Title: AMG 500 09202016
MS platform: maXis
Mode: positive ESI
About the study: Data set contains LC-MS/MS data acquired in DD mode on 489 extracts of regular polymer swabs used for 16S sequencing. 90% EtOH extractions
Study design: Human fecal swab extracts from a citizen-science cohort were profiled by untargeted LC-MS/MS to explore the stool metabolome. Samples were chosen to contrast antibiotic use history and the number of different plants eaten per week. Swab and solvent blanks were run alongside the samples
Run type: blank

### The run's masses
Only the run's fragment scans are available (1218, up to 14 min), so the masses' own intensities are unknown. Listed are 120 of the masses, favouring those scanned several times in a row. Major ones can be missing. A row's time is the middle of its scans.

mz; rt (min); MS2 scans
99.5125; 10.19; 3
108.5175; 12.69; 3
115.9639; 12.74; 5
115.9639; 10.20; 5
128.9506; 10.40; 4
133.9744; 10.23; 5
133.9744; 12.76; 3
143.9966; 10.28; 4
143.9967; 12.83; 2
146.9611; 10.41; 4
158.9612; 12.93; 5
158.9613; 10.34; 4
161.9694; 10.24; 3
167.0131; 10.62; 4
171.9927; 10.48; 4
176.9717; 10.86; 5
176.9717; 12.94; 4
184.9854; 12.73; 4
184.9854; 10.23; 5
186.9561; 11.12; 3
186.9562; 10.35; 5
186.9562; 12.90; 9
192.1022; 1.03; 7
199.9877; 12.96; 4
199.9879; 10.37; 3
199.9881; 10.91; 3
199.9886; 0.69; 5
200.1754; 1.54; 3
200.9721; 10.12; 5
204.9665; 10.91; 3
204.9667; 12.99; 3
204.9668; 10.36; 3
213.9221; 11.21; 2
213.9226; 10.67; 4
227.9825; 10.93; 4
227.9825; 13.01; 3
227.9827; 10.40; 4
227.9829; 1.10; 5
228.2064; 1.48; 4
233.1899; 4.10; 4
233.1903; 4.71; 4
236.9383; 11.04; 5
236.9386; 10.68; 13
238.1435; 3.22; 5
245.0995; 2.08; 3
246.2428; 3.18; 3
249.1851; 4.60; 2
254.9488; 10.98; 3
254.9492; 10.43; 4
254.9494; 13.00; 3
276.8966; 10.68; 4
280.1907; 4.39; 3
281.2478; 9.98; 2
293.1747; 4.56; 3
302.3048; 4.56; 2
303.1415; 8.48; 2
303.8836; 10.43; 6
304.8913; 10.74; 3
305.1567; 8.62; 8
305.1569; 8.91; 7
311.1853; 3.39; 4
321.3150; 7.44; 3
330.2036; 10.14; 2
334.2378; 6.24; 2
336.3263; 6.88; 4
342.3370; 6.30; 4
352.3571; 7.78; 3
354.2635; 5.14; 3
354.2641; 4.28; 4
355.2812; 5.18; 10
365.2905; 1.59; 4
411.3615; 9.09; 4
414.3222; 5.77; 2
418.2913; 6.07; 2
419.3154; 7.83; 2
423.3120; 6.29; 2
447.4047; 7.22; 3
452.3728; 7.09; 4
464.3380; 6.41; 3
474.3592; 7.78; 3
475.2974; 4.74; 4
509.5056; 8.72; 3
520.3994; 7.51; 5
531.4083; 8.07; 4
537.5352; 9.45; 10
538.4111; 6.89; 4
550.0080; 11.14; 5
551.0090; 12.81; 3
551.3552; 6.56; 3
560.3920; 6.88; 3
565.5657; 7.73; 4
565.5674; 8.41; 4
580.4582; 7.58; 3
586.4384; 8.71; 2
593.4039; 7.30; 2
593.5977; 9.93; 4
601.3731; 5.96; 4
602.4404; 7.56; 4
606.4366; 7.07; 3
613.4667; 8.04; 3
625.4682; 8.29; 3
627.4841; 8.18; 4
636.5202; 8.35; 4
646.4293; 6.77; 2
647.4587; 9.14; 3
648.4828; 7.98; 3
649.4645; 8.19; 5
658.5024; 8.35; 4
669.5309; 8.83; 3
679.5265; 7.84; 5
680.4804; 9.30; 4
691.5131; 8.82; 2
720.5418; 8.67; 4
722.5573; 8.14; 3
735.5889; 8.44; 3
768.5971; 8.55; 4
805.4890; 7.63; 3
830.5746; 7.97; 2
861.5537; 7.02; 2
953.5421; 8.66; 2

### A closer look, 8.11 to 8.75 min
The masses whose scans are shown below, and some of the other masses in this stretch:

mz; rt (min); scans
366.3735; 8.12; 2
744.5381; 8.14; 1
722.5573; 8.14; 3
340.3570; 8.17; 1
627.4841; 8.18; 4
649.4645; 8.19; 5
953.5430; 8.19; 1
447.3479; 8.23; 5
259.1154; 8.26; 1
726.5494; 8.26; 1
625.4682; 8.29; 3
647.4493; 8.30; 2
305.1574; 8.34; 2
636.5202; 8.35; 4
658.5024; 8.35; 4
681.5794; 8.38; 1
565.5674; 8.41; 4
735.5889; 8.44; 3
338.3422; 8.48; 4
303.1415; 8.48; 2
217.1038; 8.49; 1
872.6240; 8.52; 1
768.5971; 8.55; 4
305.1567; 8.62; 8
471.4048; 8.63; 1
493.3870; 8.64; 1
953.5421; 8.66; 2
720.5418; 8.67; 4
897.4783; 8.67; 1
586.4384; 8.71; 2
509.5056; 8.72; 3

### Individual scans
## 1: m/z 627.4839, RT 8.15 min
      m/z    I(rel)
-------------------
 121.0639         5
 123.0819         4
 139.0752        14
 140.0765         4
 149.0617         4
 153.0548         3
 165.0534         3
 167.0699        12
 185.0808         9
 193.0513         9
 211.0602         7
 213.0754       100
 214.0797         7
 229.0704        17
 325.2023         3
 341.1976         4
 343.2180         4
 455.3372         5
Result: Ion formula probably C36H67O8+.
Peaks: 121.0639 = C8H9O+; 139.0752 = C8H11O2+; 167.0699 = C9H11O3+; 185.0808 = C9H13O4+; 211.0602 = C10H11O5+; 213.0754 = C10H13O5+; 229.0704 = C10H13O6+; 341.1976 = C18H29O6+; 455.3372 = C26H47O6+ (C10H20O2 lost)

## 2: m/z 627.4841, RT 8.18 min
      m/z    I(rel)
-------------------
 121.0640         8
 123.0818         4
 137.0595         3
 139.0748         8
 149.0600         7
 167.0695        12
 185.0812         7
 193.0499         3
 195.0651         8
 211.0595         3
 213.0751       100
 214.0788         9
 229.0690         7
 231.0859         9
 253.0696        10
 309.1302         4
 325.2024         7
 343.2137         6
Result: Ion formula probably C36H67O8+.
Peaks: 121.0640 = C8H9O+; 139.0748 = C8H11O2+; 149.0600 = C9H9O2+; 167.0695 = C9H11O3+; 185.0812 = C9H13O4+; 195.0651 = C10H11O4+; 213.0751 = C10H13O5+; 229.0690 = C10H13O6+; 231.0859 = C10H15O6+; 253.0696 = C12H13O6+; 325.2024 = C18H29O5+

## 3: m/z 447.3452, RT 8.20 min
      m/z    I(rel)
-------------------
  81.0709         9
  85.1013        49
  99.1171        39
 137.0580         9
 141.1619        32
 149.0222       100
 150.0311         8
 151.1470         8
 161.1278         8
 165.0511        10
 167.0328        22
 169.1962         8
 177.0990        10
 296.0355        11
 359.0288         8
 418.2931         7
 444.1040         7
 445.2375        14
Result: Likely formula C28H46O4 ([M+H]+, ion C28H47O4+). Class: Benzene and substituted derivatives.
Peaks: 85.1013 = C6H13+; 99.1171 = C7H15+; 149.0222 = C8H5O3+; 151.1470 = C11H19+; 167.0328 = C8H7O4+

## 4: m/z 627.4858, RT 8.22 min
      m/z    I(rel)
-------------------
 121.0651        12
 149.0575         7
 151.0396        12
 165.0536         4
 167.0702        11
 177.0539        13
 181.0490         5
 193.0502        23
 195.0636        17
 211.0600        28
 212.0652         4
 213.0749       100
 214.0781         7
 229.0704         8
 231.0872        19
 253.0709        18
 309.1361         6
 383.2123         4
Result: Ion formula probably C36H67O8+.
Peaks: 121.0651 = C8H9O+; 151.0396 = C8H7O3+; 167.0702 = C9H11O3+; 177.0539 = C10H9O3+; 181.0490 = C9H9O4+; 193.0502 = C10H9O4+; 195.0636 = C10H11O4+; 211.0600 = C10H11O5+; 213.0749 = C10H13O5+; 229.0704 = C10H13O6+; 231.0872 = C10H15O6+; 253.0709 = C12H13O6+

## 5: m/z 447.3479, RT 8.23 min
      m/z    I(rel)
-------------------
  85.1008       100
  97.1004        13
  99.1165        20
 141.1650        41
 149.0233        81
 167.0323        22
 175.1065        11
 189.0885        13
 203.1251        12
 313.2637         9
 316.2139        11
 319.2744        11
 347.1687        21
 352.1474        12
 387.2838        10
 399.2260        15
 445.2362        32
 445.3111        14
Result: Likely formula C28H46O4 ([M+H]+, ion C28H47O4+).

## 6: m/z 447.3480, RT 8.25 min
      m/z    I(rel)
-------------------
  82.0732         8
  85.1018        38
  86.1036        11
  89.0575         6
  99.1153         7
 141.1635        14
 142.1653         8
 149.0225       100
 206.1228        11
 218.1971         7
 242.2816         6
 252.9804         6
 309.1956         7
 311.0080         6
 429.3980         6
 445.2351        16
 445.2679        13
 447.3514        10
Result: Likely formula C28H46O4 ([M+H]+, ion C28H47O4+). Class: Benzene and substituted derivatives.
Peaks: 85.1018 = C6H13+; 141.1635 = C10H21+; 149.0225 = C8H5O3+; 447.3514 = precursor

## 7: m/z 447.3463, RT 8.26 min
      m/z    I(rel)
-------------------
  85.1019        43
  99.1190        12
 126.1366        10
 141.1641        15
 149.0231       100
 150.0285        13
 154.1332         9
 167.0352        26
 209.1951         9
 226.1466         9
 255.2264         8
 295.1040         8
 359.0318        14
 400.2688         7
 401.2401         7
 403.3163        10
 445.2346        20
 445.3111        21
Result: Likely formula C28H46O4 ([M+H]+, ion C28H47O4+). Class: Benzene and substituted derivatives.
Peaks: 85.1019 = C6H13+; 141.1641 = C10H21+; 149.0231 = C8H5O3+

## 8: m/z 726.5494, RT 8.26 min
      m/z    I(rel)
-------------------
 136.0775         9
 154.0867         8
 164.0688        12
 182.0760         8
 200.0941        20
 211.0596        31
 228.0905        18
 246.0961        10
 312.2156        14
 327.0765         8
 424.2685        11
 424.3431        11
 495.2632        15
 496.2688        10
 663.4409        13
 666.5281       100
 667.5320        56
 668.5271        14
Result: Losses from the precursor: C2H4O2 to 666.5281.

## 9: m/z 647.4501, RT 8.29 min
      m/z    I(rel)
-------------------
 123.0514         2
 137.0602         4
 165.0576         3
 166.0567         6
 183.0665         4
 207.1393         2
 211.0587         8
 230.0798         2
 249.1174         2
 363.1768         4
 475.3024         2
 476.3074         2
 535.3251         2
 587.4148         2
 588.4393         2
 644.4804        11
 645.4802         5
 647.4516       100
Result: Unknown.

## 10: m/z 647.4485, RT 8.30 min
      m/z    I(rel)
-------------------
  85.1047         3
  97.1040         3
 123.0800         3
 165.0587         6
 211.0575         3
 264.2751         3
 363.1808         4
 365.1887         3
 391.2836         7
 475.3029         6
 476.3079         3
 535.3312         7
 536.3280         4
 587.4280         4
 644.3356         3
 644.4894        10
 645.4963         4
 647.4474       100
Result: Losses from the precursor: C2H4O2 to 587.4280.

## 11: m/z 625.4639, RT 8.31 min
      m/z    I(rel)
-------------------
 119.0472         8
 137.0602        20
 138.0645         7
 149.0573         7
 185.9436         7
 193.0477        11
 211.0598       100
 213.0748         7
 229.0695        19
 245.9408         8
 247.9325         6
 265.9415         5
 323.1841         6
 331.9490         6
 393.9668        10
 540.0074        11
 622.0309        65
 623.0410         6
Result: Likely formula C34H66O8 ([M+Na]+, ion C34H66NaO8+). Another ion of the same compound would help confirm this.
Peaks: 119.0472 = C6H8NaO+; 137.0602 = C8H9O2+; 149.0573 = C7H10NaO2+; 211.0598 = C10H11O5+; 213.0748 = C10H13O5+

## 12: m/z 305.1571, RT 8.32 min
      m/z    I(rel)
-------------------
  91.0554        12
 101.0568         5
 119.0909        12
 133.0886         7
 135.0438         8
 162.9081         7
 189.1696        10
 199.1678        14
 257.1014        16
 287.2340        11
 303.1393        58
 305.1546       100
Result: Ranked ion formulas (unconfirmed): C18H25O2S+, score 0.10.

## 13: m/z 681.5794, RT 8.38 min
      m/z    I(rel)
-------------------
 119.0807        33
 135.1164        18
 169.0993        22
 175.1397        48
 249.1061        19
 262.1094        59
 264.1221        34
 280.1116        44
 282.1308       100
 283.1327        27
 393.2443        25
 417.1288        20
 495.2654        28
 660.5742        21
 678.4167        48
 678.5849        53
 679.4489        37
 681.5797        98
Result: Unknown.

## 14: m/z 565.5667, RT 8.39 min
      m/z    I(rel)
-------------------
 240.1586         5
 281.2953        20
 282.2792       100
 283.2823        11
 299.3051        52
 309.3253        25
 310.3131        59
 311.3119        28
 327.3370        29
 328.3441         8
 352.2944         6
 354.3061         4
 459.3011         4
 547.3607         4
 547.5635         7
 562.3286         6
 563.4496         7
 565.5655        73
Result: Likely N-[2-(hexadecanoylamino)ethyl]octadecanamide, CCCCCCCCCCCCCCCCCC(=O)NCCNC(=O)CCCCCCCCCCCCCCC or a close isomer (C36H72N2O2, [M+H]+).
Peaks: 281.2953 = C18H37N2+; 282.2792 = C18H36NO+; 299.3051 = C18H39N2O+; 309.3253 = C20H41N2+; 327.3370 = C20H43N2O+; 565.5655 = precursor

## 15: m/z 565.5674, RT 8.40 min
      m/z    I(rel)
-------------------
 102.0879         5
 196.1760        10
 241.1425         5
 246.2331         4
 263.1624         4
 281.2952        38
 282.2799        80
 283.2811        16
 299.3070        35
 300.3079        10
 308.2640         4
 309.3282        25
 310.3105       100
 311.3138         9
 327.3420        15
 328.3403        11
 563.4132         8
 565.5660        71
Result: Ion formula probably C36H73N2O2+. The call may need more than this one scan.
Peaks: 281.2952 = C18H37N2+; 282.2799 = C18H36NO+; 299.3070 = C18H39N2O+; 310.3105 = C20H40NO+; 565.5660 = precursor
Ranked candidates for C36H72N2O2 [M+H]+: 10% N-[2-(hexadecanoylamino)ethyl]octadecanamide, CCCCCCCCCCCCCCCCCC(=O)NCCNC(=O)CCCCCCCCCCCCCCC; 4% CCCCCCCCCCCCCCCC(=O)NCCN(CC)C(=O)CCCCCCCCCCCCCCC (in silico); 86% none of these

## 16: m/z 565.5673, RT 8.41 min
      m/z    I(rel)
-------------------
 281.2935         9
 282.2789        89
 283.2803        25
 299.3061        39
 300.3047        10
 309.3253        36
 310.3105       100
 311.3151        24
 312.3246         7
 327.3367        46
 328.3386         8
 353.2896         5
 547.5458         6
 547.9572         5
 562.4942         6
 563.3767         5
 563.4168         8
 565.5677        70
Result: Likely N-[2-(hexadecanoylamino)ethyl]octadecanamide, CCCCCCCCCCCCCCCCCC(=O)NCCNC(=O)CCCCCCCCCCCCCCC or a close isomer (C36H72N2O2, [M+H]+).
Peaks: 281.2935 = C18H37N2+; 282.2789 = C18H36NO+; 299.3061 = C18H39N2O+; 309.3253 = C20H41N2+; 310.3105 = C20H40NO+; 312.3246 = C20H42NO+; 327.3367 = C20H43N2O+; 565.5677 = precursor

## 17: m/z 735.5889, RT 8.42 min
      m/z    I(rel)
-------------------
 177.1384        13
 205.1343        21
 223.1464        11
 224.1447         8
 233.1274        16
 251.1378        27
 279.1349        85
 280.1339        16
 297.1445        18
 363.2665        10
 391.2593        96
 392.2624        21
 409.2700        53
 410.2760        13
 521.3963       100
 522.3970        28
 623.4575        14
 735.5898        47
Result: Likely formula C43H78N2O7 ([M+H]+, ion C43H79N2O7+).
Peaks: 177.1384 = C11H17N2+; 205.1343 = C12H17N2O+; 223.1464 = C17H19+; 233.1274 = C13H17N2O2+; 251.1378 = C13H19N2O3+; 279.1349 = C14H19N2O4+; 280.1339 = C18H18NO2+; 297.1445 = C14H21N2O5+; 363.2665 = C26H35O+; 391.2593 = C22H35N2O4+; 409.2700 = C22H37N2O5+; 521.3963 = C30H53N2O5+; 735.5898 = precursor

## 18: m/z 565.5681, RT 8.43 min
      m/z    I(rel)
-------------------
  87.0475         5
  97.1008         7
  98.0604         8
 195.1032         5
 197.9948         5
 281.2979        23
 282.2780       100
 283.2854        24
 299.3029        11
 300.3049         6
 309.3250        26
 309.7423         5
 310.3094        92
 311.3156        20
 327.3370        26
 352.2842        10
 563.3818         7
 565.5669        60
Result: Likely N-[2-(hexadecanoylamino)ethyl]octadecanamide, CCCCCCCCCCCCCCCCCC(=O)NCCNC(=O)CCCCCCCCCCCCCCC or a close isomer (C36H72N2O2, [M+H]+).
Peaks: 97.1008 = C7H13+; 98.0604 = C5H8NO+; 282.2780 = C18H36NO+; 309.3250 = C20H41N2+; 310.3094 = C20H40NO+; 327.3370 = C20H43N2O+; 565.5669 = precursor

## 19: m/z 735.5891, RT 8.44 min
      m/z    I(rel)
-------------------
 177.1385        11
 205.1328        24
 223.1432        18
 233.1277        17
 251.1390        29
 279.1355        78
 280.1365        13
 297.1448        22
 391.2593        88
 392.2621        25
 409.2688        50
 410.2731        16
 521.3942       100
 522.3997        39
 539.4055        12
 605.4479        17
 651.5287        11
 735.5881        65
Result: Likely formula C43H78N2O7 ([M+H]+, ion C43H79N2O7+).
Peaks: 177.1385 = C11H17N2+; 205.1328 = C12H17N2O+; 223.1432 = C12H19N2O2+; 233.1277 = C13H17N2O2+; 251.1390 = C13H19N2O3+; 297.1448 = C14H21N2O5+; 391.2593 = C22H35N2O4+; 409.2688 = C22H37N2O5+; 521.3942 = C30H53N2O5+; 539.4055 = C30H55N2O6+ (C13H24O lost); 605.4479 = C35H61N2O6+ (C8H18O lost); 651.5287 = C38H71N2O6+ (C5H8O lost); 735.5881 = precursor

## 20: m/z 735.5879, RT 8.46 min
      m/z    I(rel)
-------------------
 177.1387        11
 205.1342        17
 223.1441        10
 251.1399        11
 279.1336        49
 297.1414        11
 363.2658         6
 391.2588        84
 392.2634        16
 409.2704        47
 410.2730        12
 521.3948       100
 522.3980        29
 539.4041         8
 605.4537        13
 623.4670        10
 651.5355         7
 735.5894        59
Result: Likely formula C43H78N2O7 ([M+H]+, ion C43H79N2O7+).
Peaks: 177.1387 = C11H17N2+; 205.1342 = C12H17N2O+; 223.1441 = C12H19N2O2+; 251.1399 = C13H19N2O3+; 279.1336 = C14H19N2O4+; 391.2588 = C22H35N2O4+; 409.2704 = C22H37N2O5+; 521.3948 = C30H53N2O5+; 539.4041 = C30H55N2O6+ (C13H24O lost); 605.4537 = C35H61N2O6+ (C8H18O lost); 735.5894 = precursor

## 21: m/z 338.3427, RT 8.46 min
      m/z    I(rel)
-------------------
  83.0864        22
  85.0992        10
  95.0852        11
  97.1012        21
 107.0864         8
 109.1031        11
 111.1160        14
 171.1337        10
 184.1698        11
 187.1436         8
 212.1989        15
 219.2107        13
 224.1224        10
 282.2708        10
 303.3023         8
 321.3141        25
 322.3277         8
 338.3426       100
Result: Tentatively the lipid FA 22:1 amide (C22H43NO, [M+H]+).

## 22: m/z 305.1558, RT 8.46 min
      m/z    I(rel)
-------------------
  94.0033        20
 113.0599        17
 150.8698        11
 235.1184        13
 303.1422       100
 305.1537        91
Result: Ranked ion formulas (unconfirmed): C12H26NaO7+, score 0.12.

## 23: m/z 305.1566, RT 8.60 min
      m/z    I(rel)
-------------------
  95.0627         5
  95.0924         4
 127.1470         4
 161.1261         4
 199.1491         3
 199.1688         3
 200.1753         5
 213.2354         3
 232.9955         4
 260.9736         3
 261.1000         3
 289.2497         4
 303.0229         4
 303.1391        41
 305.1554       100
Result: Ranked ion formulas (unconfirmed): C18H25O2S+, score 0.23.

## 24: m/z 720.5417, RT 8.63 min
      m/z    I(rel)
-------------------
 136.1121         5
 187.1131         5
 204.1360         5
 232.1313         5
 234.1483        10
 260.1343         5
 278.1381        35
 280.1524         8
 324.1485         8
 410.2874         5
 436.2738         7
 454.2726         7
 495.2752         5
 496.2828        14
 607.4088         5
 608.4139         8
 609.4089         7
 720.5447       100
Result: No confident match or formula.

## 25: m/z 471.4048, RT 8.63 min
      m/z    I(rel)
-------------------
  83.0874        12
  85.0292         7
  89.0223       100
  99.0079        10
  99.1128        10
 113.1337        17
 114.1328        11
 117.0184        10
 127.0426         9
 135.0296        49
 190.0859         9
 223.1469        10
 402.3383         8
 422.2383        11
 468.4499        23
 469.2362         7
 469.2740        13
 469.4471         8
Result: Ion formula probably C28H55O5+.
Peaks: 85.0292 = C4H5O2+; 89.0223 = C3H5O3+; 99.0079 = C4H3O3+; 117.0184 = C4H5O4+; 135.0296 = C4H7O5+
Ranked candidates for C28H54O5 [M+H]+: 13% didodecyl 2-hydroxybutanedioate, CCCCCCCCCCCCOC(=O)CC(O)C(=O)OCCCCCCCCCCCC; 6% bis(2-butyloctyl) 2-hydroxybutanedioate, CCCCCCC(CCCC)COC(=O)CC(O)C(=O)OCC(CCCC)CCCCCC; 3% hexadecyl 2-[2-oxo-2-(2,4,4-trimethylpentoxy)ethoxy]acetate, CCCCCCCCCCCCCCCCOC(=O)COCC(=O)OCC(C)CC(C)(C)C; 78% none of these

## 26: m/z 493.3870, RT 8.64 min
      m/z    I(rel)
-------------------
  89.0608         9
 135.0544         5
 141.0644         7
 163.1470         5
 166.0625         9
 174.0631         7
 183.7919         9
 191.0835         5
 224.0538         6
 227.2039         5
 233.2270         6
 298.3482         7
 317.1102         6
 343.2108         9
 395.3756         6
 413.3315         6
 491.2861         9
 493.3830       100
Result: Ion formula probably C28H54NaO5+. Another ion of the same compound would help confirm this.

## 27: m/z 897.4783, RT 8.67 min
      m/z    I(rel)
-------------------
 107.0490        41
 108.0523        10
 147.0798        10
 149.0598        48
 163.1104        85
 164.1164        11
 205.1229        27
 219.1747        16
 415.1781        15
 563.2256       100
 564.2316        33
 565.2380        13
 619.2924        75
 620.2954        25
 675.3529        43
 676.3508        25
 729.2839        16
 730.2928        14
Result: Ion formula probably C53H69O12+.
Peaks: 107.0490 = C7H7O+; 147.0798 = C10H11O+; 149.0598 = C9H9O2+; 205.1229 = C13H17O2+; 219.1747 = C15H23O+; 415.1781 = C16H31O12+; 563.2256 = C32H35O9+; 619.2924 = C36H43O9+; 675.3529 = C40H51O9+; 730.2928 = C41H46O12+•
Ranked candidates for C53H68O12 [M+H]+: 14% CC(C)(C)c1cc(CCC(=O)OCC(COC(=O)CCc2ccc(O)cc2)(COC(=O)CCc2ccc(O)cc2)COC(=O)CCc2cc(C(C)(C)C)c(O)c(C(C)(C)C)c2)ccc1O (in silico); 86% none of these

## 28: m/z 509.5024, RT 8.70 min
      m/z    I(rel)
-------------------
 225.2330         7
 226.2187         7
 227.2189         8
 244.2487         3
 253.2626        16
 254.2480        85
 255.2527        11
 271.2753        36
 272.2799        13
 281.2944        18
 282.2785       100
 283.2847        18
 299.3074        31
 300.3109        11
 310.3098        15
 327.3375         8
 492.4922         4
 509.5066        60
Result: Likely formula C32H64N2O2 ([M+H]+, ion C32H65N2O2+). Class: Fatty Acyls.
Peaks: 225.2330 = C14H29N2+; 253.2626 = C16H33N2+; 254.2480 = C16H32NO+; 271.2753 = C16H35N2O+; 281.2944 = C18H37N2+; 282.2785 = C18H36NO+; 310.3098 = C20H40NO+ (C12H25NO lost); 327.3375 = C20H43N2O+ (C12H22O lost); 509.5066 = precursor
Ranked candidates for C32H64N2O2 [M+H]+: 50% N-[2-(tetradecanoylamino)ethyl]hexadecanamide, CCCCCCCCCCCCCCCC(=O)NCCNC(=O)CCCCCCCCCCCCC; 50% none of these

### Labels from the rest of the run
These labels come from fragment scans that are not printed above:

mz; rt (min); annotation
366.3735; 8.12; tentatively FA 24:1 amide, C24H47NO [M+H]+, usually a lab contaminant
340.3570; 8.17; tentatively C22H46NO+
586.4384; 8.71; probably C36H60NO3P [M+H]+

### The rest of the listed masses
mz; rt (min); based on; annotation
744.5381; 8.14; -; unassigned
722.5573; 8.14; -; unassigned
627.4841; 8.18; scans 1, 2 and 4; tentatively C36H67O8+
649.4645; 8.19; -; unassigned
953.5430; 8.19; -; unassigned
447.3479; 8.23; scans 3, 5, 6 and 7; probably C28H46O4 [M+H]+
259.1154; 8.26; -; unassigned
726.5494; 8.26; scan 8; unassigned
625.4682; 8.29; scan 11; probably C34H66O8 [M+Na]+
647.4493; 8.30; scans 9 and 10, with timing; probably [M+2Na-H]+ of the molecule that gives 625.4682 (C34H66O8)
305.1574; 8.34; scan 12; unassigned
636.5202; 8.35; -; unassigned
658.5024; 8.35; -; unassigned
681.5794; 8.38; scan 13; unassigned
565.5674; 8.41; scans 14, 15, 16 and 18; likely N-[2-(hexadecanoylamino)ethyl]octadecanamide or an isomer, C36H72N2O2 [M+H]+, usually a lab contaminant
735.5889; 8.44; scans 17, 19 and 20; probably C43H78N2O7 [M+H]+
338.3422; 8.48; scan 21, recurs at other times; tentatively FA 22:1 amide, C22H43NO [M+H]+, usually a lab contaminant (perhaps background, or a peak's tail)
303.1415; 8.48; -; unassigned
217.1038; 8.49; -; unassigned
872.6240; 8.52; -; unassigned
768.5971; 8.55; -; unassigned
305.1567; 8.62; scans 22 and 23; unassigned
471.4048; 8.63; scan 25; tentatively C28H55O5+
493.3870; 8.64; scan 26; tentatively C28H54NaO5+
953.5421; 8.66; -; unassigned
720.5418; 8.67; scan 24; unassigned
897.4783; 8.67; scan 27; tentatively C53H69O12+
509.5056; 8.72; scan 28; probably C32H64N2O2 [M+H]+

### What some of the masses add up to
- At 8.29 min, 2 masses probably come from one molecule, C34H66O8: 625.4682 [M+Na]+ and 647.4493 [M+2Na-H]+.